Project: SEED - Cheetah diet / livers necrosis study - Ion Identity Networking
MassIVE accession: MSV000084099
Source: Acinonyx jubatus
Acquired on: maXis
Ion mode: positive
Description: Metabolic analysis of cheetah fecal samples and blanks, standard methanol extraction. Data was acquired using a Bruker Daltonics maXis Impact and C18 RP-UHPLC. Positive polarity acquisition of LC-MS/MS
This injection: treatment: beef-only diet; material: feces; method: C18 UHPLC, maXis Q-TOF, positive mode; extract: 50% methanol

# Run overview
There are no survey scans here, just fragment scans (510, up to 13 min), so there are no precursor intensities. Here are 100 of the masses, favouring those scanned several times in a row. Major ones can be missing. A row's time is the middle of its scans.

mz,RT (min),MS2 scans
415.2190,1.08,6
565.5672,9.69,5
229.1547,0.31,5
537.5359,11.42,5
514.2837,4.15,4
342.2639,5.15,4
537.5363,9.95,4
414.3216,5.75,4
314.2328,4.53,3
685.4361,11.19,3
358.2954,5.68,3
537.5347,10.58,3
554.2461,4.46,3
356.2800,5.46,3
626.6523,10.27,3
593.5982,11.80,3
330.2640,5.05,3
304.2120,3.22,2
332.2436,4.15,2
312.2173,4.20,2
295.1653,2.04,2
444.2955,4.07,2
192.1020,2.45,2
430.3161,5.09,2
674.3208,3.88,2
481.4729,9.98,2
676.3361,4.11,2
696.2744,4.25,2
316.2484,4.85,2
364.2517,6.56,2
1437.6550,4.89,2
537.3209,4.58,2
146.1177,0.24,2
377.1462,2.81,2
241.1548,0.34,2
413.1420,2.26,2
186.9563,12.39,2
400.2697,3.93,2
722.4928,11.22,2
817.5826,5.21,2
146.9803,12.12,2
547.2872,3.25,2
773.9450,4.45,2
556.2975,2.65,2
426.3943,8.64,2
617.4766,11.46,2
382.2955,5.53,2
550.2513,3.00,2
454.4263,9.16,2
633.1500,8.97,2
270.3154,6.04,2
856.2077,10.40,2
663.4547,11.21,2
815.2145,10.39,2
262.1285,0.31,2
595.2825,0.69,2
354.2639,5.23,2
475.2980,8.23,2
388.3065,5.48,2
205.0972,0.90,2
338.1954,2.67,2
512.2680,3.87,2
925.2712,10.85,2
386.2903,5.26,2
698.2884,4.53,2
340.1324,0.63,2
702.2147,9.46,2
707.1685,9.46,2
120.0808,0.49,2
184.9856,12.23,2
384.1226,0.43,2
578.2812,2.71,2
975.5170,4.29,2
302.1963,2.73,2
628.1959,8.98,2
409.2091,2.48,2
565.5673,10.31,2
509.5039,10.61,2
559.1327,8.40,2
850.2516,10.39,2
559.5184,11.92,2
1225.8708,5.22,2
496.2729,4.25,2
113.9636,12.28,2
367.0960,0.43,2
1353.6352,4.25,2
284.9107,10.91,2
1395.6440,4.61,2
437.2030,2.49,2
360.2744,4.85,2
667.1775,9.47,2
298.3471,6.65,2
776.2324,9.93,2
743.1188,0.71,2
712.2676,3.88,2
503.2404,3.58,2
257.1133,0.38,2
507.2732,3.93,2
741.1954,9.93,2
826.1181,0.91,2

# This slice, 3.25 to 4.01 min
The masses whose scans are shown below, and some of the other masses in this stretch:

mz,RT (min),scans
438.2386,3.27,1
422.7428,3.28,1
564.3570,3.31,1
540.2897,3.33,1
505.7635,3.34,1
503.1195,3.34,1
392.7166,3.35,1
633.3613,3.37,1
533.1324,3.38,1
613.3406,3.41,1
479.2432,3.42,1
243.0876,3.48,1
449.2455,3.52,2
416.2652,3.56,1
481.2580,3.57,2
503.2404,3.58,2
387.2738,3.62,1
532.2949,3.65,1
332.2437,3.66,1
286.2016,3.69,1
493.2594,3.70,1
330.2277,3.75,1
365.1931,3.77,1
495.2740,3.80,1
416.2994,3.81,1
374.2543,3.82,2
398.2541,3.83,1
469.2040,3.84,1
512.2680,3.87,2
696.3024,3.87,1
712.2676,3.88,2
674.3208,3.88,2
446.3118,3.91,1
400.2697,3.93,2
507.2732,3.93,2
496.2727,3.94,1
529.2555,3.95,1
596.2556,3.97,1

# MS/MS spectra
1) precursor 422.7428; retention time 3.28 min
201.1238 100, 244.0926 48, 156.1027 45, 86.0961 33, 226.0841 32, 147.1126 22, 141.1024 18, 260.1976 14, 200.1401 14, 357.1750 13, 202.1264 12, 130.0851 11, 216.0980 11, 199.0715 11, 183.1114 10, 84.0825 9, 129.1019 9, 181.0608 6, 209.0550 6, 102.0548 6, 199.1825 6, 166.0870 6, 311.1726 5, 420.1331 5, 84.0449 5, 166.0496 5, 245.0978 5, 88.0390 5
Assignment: Small ions: 147.1126 C6H15N2O2+, 141.1024 C7H13N2O+, 129.1019 C6H13N2O+, 102.0548 C4H8NO2+, 86.0961 C5H12N+, 84.0449 C4H6NO+. Commonly read as 86.0961 (leucine or isoleucine immonium), though other structures fit. No formula scored well. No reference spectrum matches.

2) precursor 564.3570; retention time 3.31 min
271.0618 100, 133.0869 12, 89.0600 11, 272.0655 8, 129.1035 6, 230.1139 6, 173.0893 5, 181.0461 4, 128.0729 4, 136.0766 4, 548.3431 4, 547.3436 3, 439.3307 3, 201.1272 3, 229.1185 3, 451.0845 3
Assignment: Ion formula probably C24H54NO13+. A better scan would help confirm this.

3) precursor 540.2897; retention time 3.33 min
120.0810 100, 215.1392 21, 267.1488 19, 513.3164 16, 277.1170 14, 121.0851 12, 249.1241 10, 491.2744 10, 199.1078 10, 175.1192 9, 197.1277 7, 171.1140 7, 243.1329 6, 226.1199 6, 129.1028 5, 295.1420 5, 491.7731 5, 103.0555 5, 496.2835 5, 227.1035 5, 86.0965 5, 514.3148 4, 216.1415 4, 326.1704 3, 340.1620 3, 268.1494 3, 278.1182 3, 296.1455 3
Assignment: Small ions: 129.1028 C6H13N2O+, 120.0810 C8H10N+. Commonly read as 120.0810 (phenylalanine immonium), though other structures fit. No formula scored well. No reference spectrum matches.

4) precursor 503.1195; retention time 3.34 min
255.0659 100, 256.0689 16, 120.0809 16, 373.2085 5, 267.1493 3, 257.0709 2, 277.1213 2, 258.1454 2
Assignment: Small ions: 120.0809 C8H10N+. Commonly read as 120.0809 (phenylalanine immonium), though other structures fit. No formula scored well. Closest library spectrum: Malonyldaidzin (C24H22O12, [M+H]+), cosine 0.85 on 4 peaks; too weak to name it.

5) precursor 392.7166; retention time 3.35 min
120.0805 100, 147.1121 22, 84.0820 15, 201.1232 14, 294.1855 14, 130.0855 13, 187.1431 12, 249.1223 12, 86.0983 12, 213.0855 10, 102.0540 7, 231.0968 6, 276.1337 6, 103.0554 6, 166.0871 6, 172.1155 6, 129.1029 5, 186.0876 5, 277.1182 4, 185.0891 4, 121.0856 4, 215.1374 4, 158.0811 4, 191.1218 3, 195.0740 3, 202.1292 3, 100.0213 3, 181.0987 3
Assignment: Small ions: 129.1029 C6H13N2O+, 120.0805 C8H10N+. Commonly read as 120.0805 (phenylalanine immonium), though other structures fit. No formula scored well. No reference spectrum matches.

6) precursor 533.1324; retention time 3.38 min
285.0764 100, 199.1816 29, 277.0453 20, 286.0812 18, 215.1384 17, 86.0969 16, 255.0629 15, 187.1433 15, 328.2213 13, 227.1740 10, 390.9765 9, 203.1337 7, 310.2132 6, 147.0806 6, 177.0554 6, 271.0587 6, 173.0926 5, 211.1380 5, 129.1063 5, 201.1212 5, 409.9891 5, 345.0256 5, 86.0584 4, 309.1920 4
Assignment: Small ions: 173.0926 C7H13N2O3+, 86.0969 C5H12N+. Commonly read as 86.0969 (leucine or isoleucine immonium), though other structures fit. No formula scored well. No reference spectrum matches.

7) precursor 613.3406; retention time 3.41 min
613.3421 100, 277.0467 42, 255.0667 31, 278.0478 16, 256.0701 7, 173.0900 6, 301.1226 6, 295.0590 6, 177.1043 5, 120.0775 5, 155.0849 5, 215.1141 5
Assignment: Tentatively HO-PEG13-OH, OCCOCCOCCOCCOCCOCCOCCOCCOCCOCCOCCOCCOCCO (C26H54O14, [M+Na]+). This ion alone may not settle the call. (p = 0.58).
Assigned peaks: 155.0849 = C12H11+; 613.3421 = C26H54NaO14+ precursor

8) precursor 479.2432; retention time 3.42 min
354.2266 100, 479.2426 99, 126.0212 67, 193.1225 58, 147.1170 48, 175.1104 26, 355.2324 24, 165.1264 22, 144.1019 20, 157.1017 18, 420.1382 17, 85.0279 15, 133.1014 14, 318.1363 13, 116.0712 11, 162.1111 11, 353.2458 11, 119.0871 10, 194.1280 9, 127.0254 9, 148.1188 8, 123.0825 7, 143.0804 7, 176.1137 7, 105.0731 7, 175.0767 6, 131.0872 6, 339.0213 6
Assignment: Small ions: 157.1017 C12H13+, 147.1170 C11H15+, 144.1019 C7H14NO2+, 133.1014 C10H13+, 116.0712 C5H10NO2+, 85.0279 C4H5O2+. No formula scored well. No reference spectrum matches.

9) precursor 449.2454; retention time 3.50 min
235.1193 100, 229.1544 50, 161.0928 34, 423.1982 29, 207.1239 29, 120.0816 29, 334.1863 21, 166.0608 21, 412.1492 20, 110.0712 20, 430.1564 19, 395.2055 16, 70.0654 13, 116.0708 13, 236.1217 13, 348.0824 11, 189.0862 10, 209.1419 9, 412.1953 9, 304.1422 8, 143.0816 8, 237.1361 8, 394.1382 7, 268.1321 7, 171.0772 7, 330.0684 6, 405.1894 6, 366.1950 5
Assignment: Likely magnesium adduct ion: MgC17H37N4O8+. (p = 0.81)

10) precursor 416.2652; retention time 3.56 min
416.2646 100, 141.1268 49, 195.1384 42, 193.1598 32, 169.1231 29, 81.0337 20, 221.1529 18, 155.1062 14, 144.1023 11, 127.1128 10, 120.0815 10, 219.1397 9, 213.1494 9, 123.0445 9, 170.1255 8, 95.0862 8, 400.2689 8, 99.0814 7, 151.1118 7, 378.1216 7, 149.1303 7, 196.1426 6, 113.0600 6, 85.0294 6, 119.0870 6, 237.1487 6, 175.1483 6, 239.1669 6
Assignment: Small ions: 151.1118 C10H15O+, 144.1023 C7H14NO2+, 123.0445 C7H7O2+, 113.0600 C6H9O2+, 81.0337 C5H5O+. No formula scored well. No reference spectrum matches.

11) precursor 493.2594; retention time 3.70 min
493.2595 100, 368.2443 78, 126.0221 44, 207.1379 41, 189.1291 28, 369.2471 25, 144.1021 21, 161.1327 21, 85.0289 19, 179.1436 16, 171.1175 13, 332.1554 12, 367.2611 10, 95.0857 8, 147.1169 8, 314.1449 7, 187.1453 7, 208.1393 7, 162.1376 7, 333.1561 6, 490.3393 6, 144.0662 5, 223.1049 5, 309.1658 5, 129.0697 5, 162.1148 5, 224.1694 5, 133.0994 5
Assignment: Small ions: 171.1175 C13H15+, 161.1327 C12H17+, 147.1169 C11H15+, 144.1021 C7H14NO2+, 129.0697 C10H9+, 95.0857 C7H11+, 85.0289 C4H5O2+. No formula scored well. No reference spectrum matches.

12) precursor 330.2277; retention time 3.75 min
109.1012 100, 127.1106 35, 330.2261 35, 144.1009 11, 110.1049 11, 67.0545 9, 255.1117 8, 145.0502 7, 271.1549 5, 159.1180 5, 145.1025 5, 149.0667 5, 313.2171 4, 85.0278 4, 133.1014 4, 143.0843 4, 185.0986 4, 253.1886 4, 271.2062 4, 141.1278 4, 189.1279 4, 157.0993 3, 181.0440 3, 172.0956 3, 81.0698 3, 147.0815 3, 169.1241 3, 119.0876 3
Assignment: Ion formula probably C17H32NO5+. A better scan would help confirm this. (p = 0.90).
Assigned peaks: 67.0545 = C5H7+; 109.1012 = C8H13+; 145.0502 = C6H9O4+; 271.1549 = C14H23O5+ loss of C3H9N; 330.2261 = C17H32NO5+ precursor

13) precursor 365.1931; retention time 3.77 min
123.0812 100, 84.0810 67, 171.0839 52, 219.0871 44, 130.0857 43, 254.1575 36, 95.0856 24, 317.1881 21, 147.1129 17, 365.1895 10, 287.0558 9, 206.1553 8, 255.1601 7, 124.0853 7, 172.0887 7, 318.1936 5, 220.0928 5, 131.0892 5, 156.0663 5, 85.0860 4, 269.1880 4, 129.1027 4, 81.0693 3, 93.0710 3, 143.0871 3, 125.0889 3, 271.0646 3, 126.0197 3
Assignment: C16H33N2O3S2+; most likely C16H32N2O3S2 as [M+H]+. No structure assigned. (p = 0.77). Class: Carboxylic acids and derivatives.
Assigned peaks: 84.0810 = C5H10N+; 95.0856 = C7H11+; 123.0812 = C8H11O+; 130.0857 = C6H12NO2+; 147.1129 = C6H15N2O2+; 156.0663 = C7H10NO3+; 171.0839 = C9H15OS+; 219.0871 = C10H19OS2+; 254.1575 = C14H24NOS+; 317.1881 = C15H29N2O3S+ loss of CH4S; 365.1895 = C16H33N2O3S2+ precursor
Candidates for C16H32N2O3S2 [M+H]+, with the chance of each: CSCCC(CCCCC(=O)NCCCCC(N)C(=O)O)SC (in silico): 18%; something else: 82%

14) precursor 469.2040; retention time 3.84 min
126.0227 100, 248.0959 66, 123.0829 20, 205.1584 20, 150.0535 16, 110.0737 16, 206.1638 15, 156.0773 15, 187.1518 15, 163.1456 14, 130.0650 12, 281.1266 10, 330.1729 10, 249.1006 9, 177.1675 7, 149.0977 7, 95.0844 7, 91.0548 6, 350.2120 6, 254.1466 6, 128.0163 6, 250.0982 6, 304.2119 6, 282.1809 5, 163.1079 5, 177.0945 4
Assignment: Small ions: 130.0650 C9H8N+, 91.0548 C7H7+. No formula scored well. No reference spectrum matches.

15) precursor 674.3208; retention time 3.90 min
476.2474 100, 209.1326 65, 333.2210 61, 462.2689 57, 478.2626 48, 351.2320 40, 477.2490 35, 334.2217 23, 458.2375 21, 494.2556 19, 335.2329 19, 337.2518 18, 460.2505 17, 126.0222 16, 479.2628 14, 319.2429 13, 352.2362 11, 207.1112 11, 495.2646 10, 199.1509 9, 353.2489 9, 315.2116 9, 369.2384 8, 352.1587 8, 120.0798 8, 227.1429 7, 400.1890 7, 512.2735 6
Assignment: Ion formula probably C32H52NO12S+. (p = 0.59).
Assigned peaks: 126.0222 = C2H8NO3S+; 199.1509 = C12H23S+; 209.1326 = C16H17+; 227.1429 = C16H19O+; 315.2116 = C24H27+; 319.2429 = C24H31+; 333.2210 = C24H29O+; 337.2518 = C24H33O+; 351.2320 = C24H31O2+; 352.1587 = C18H26NO4S+; 353.2489 = C24H33O2+; 458.2375 = C22H36NO9+; 460.2505 = C26H38NO4S+; 478.2626 = C26H40NO5S+; 494.2556 = C26H40NO6S+; 495.2646 = C26H41NO6S+•
Candidates for C32H51NO12S [M+H]+, with the chance of each: CC(CCC(=O)NCCS(=O)(=O)O)C1CCC2C3C(O)CC4=CC(=O)CCC4(C)C3CC(OC3OC(CO)C(O)C(O)C3O)C12C (in silico): 8%; CC(CCC(=O)NCCS(=O)(=O)O)C1CCC2C3C(OC4OC(CO)C(O)C(O)C4O)CC4=CC(=O)CCC4(C)C3CC(O)C12C (in silico): 4%; something else: 88%

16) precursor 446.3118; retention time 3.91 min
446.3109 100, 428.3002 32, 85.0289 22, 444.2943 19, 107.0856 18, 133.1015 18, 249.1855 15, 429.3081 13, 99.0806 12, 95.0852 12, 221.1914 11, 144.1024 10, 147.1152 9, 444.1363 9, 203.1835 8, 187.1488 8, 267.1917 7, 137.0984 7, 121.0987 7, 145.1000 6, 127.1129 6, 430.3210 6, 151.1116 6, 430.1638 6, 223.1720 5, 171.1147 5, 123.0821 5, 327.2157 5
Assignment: Tentatively the lipid CAR 16:1;O3 (C23H43NO7, [M+H]+). (p = 0.67).
Assigned peaks: 85.0289 = C4H5O2+; 95.0852 = C7H11+; 99.0806 = C6H11O+; 107.0856 = C8H11+; 133.1015 = C10H13+; 144.1024 = C7H14NO2+; 151.1116 = C10H15O+; 187.1488 = C14H19+; 327.2157 = C18H31O5+; 428.3002 = C23H42NO6+ loss of H2O; 446.3109 = C23H44NO7+ precursor

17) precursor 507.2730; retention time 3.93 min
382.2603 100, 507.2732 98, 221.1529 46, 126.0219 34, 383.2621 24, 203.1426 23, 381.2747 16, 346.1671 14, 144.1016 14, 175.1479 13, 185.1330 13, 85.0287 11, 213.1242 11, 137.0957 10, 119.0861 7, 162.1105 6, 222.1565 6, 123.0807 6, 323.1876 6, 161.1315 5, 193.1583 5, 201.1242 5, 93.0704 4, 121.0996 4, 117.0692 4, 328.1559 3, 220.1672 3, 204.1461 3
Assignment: Ion formula probably C23H43N2O8S+. (p = 0.51).
Assigned peaks: 85.0287 = C4H5O2+; 93.0704 = C7H9+; 119.0861 = C9H11+; 123.0807 = C8H11O+; 126.0219 = C2H8NO3S+; 137.0957 = C9H13O+; 144.1016 = C7H14NO2+; 161.1315 = C12H17+; 175.1479 = C13H19+; 185.1330 = C14H17+; 193.1583 = C13H21O+; 201.1242 = C9H17N2O3+; 203.1426 = C14H19O+; 213.1242 = C10H17N2O3+; 221.1529 = C14H21O2+; 323.1876 = C15H31O5S+; 346.1671 = C16H28NO5S+; 381.2747 = C21H37N2O4+; 382.2603 = C21H36NO5+; 507.2732 = C23H43N2O8S+ precursor

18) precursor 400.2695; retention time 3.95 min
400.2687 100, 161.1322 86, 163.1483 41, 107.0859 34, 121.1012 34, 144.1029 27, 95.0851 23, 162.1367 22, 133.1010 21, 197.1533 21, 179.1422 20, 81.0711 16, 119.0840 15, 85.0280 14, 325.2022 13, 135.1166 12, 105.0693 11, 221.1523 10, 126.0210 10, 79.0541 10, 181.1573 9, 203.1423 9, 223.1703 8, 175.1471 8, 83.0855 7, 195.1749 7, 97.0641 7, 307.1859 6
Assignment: C21H38NO6+; most likely C21H37NO6 as [M+H]+. No structure assigned. (p = 0.72).
Assigned peaks: 79.0541 = C6H7+; 83.0855 = C6H11+; 85.0280 = C4H5O2+; 95.0851 = C7H11+; 97.0641 = C6H9O+; 105.0693 = C8H9+; 107.0859 = C8H11+; 121.1012 = C9H13+; 133.1010 = C10H13+; 135.1166 = C10H15+; 144.1029 = C7H14NO2+; 161.1322 = C12H17+; 163.1483 = C12H19+; 179.1422 = C12H19O+; 195.1749 = C13H23O+; 197.1533 = C12H21O2+; 203.1423 = C14H19O+; 325.2022 = C18H29O5+ loss of C3H9NO; 400.2687 = C21H38NO6+ precursor

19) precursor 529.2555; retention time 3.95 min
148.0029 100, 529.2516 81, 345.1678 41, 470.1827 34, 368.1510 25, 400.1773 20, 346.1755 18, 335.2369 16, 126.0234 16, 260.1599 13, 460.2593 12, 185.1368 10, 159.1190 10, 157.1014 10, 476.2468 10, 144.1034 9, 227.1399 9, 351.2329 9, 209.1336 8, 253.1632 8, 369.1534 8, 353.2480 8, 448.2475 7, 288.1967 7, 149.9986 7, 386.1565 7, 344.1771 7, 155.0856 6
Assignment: Mass differences fit C3H9N to 470.1827. Small ions: 157.1014 C12H13+, 155.0856 C12H11+. No formula scored well. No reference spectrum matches.

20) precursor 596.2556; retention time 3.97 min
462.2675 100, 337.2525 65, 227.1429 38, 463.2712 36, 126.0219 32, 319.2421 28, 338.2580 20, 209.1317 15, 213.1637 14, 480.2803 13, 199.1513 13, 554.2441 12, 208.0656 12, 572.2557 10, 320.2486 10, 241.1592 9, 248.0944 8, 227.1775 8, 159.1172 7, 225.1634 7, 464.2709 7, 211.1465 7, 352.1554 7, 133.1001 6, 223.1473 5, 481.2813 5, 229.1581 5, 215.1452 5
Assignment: Composition C26H46NO10S2+; not identified further. (p = 0.97). Class: Steroids and steroid derivatives.
Assigned peaks: 126.0219 = C2H8NO3S+; 159.1172 = C12H15+; 199.1513 = C12H23S+; 209.1317 = C16H17+; 213.1637 = C16H21+; 223.1473 = C17H19+; 225.1634 = C17H21+; 227.1429 = C16H19O+; 229.1581 = C16H21O+; 241.1592 = C17H21O+; 248.0944 = C10H18NO4S+; 319.2421 = C24H31+; 337.2525 = C24H33O+; 554.2441 = C24H44NO9S2+ loss of C2H2O

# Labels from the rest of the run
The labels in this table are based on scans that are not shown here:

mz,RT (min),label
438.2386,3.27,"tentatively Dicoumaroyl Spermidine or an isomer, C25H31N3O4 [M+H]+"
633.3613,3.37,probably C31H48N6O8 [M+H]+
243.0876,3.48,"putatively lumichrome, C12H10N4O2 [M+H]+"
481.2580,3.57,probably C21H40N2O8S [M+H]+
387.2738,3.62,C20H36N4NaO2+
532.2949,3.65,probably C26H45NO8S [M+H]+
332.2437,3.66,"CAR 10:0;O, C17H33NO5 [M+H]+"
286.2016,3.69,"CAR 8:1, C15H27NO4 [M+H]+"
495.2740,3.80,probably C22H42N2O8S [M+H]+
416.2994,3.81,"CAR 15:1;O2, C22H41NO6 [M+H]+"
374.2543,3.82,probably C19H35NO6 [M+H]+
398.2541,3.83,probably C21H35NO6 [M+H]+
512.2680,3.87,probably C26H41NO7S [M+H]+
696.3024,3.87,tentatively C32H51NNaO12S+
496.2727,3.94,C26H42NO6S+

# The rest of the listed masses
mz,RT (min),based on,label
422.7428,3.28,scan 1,unlabelled
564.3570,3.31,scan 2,tentatively C24H54NO13+
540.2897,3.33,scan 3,unlabelled
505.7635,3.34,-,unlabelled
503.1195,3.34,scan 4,unlabelled
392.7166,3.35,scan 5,unlabelled
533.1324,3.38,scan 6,unlabelled
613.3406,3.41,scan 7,"tentatively HO-PEG13-OH, C26H54O14 [M+Na]+, usually a lab contaminant"
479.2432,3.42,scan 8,unlabelled
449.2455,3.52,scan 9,probably a magnesium adduct ion
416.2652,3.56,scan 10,unlabelled
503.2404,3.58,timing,probably [M+Na]+ of the molecule that gives 481.2580 (C21H40N2O8S)
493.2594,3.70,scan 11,unlabelled
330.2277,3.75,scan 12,tentatively C17H32NO5+
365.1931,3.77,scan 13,probably C16H32N2O3S2 [M+H]+
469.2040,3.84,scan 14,unlabelled
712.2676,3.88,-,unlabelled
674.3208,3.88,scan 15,tentatively C32H52NO12S+
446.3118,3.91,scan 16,"tentatively CAR 16:1;O3, C23H43NO7 [M+H]+"
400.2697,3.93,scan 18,probably C21H37NO6 [M+H]+
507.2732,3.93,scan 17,tentatively C23H43N2O8S+
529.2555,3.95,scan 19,unlabelled
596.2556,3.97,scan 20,C26H46NO10S2+

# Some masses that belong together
- At 3.57 min, 2 masses probably come from one molecule, C21H40N2O8S: 481.2580 [M+H]+ and 503.2404 [M+Na]+.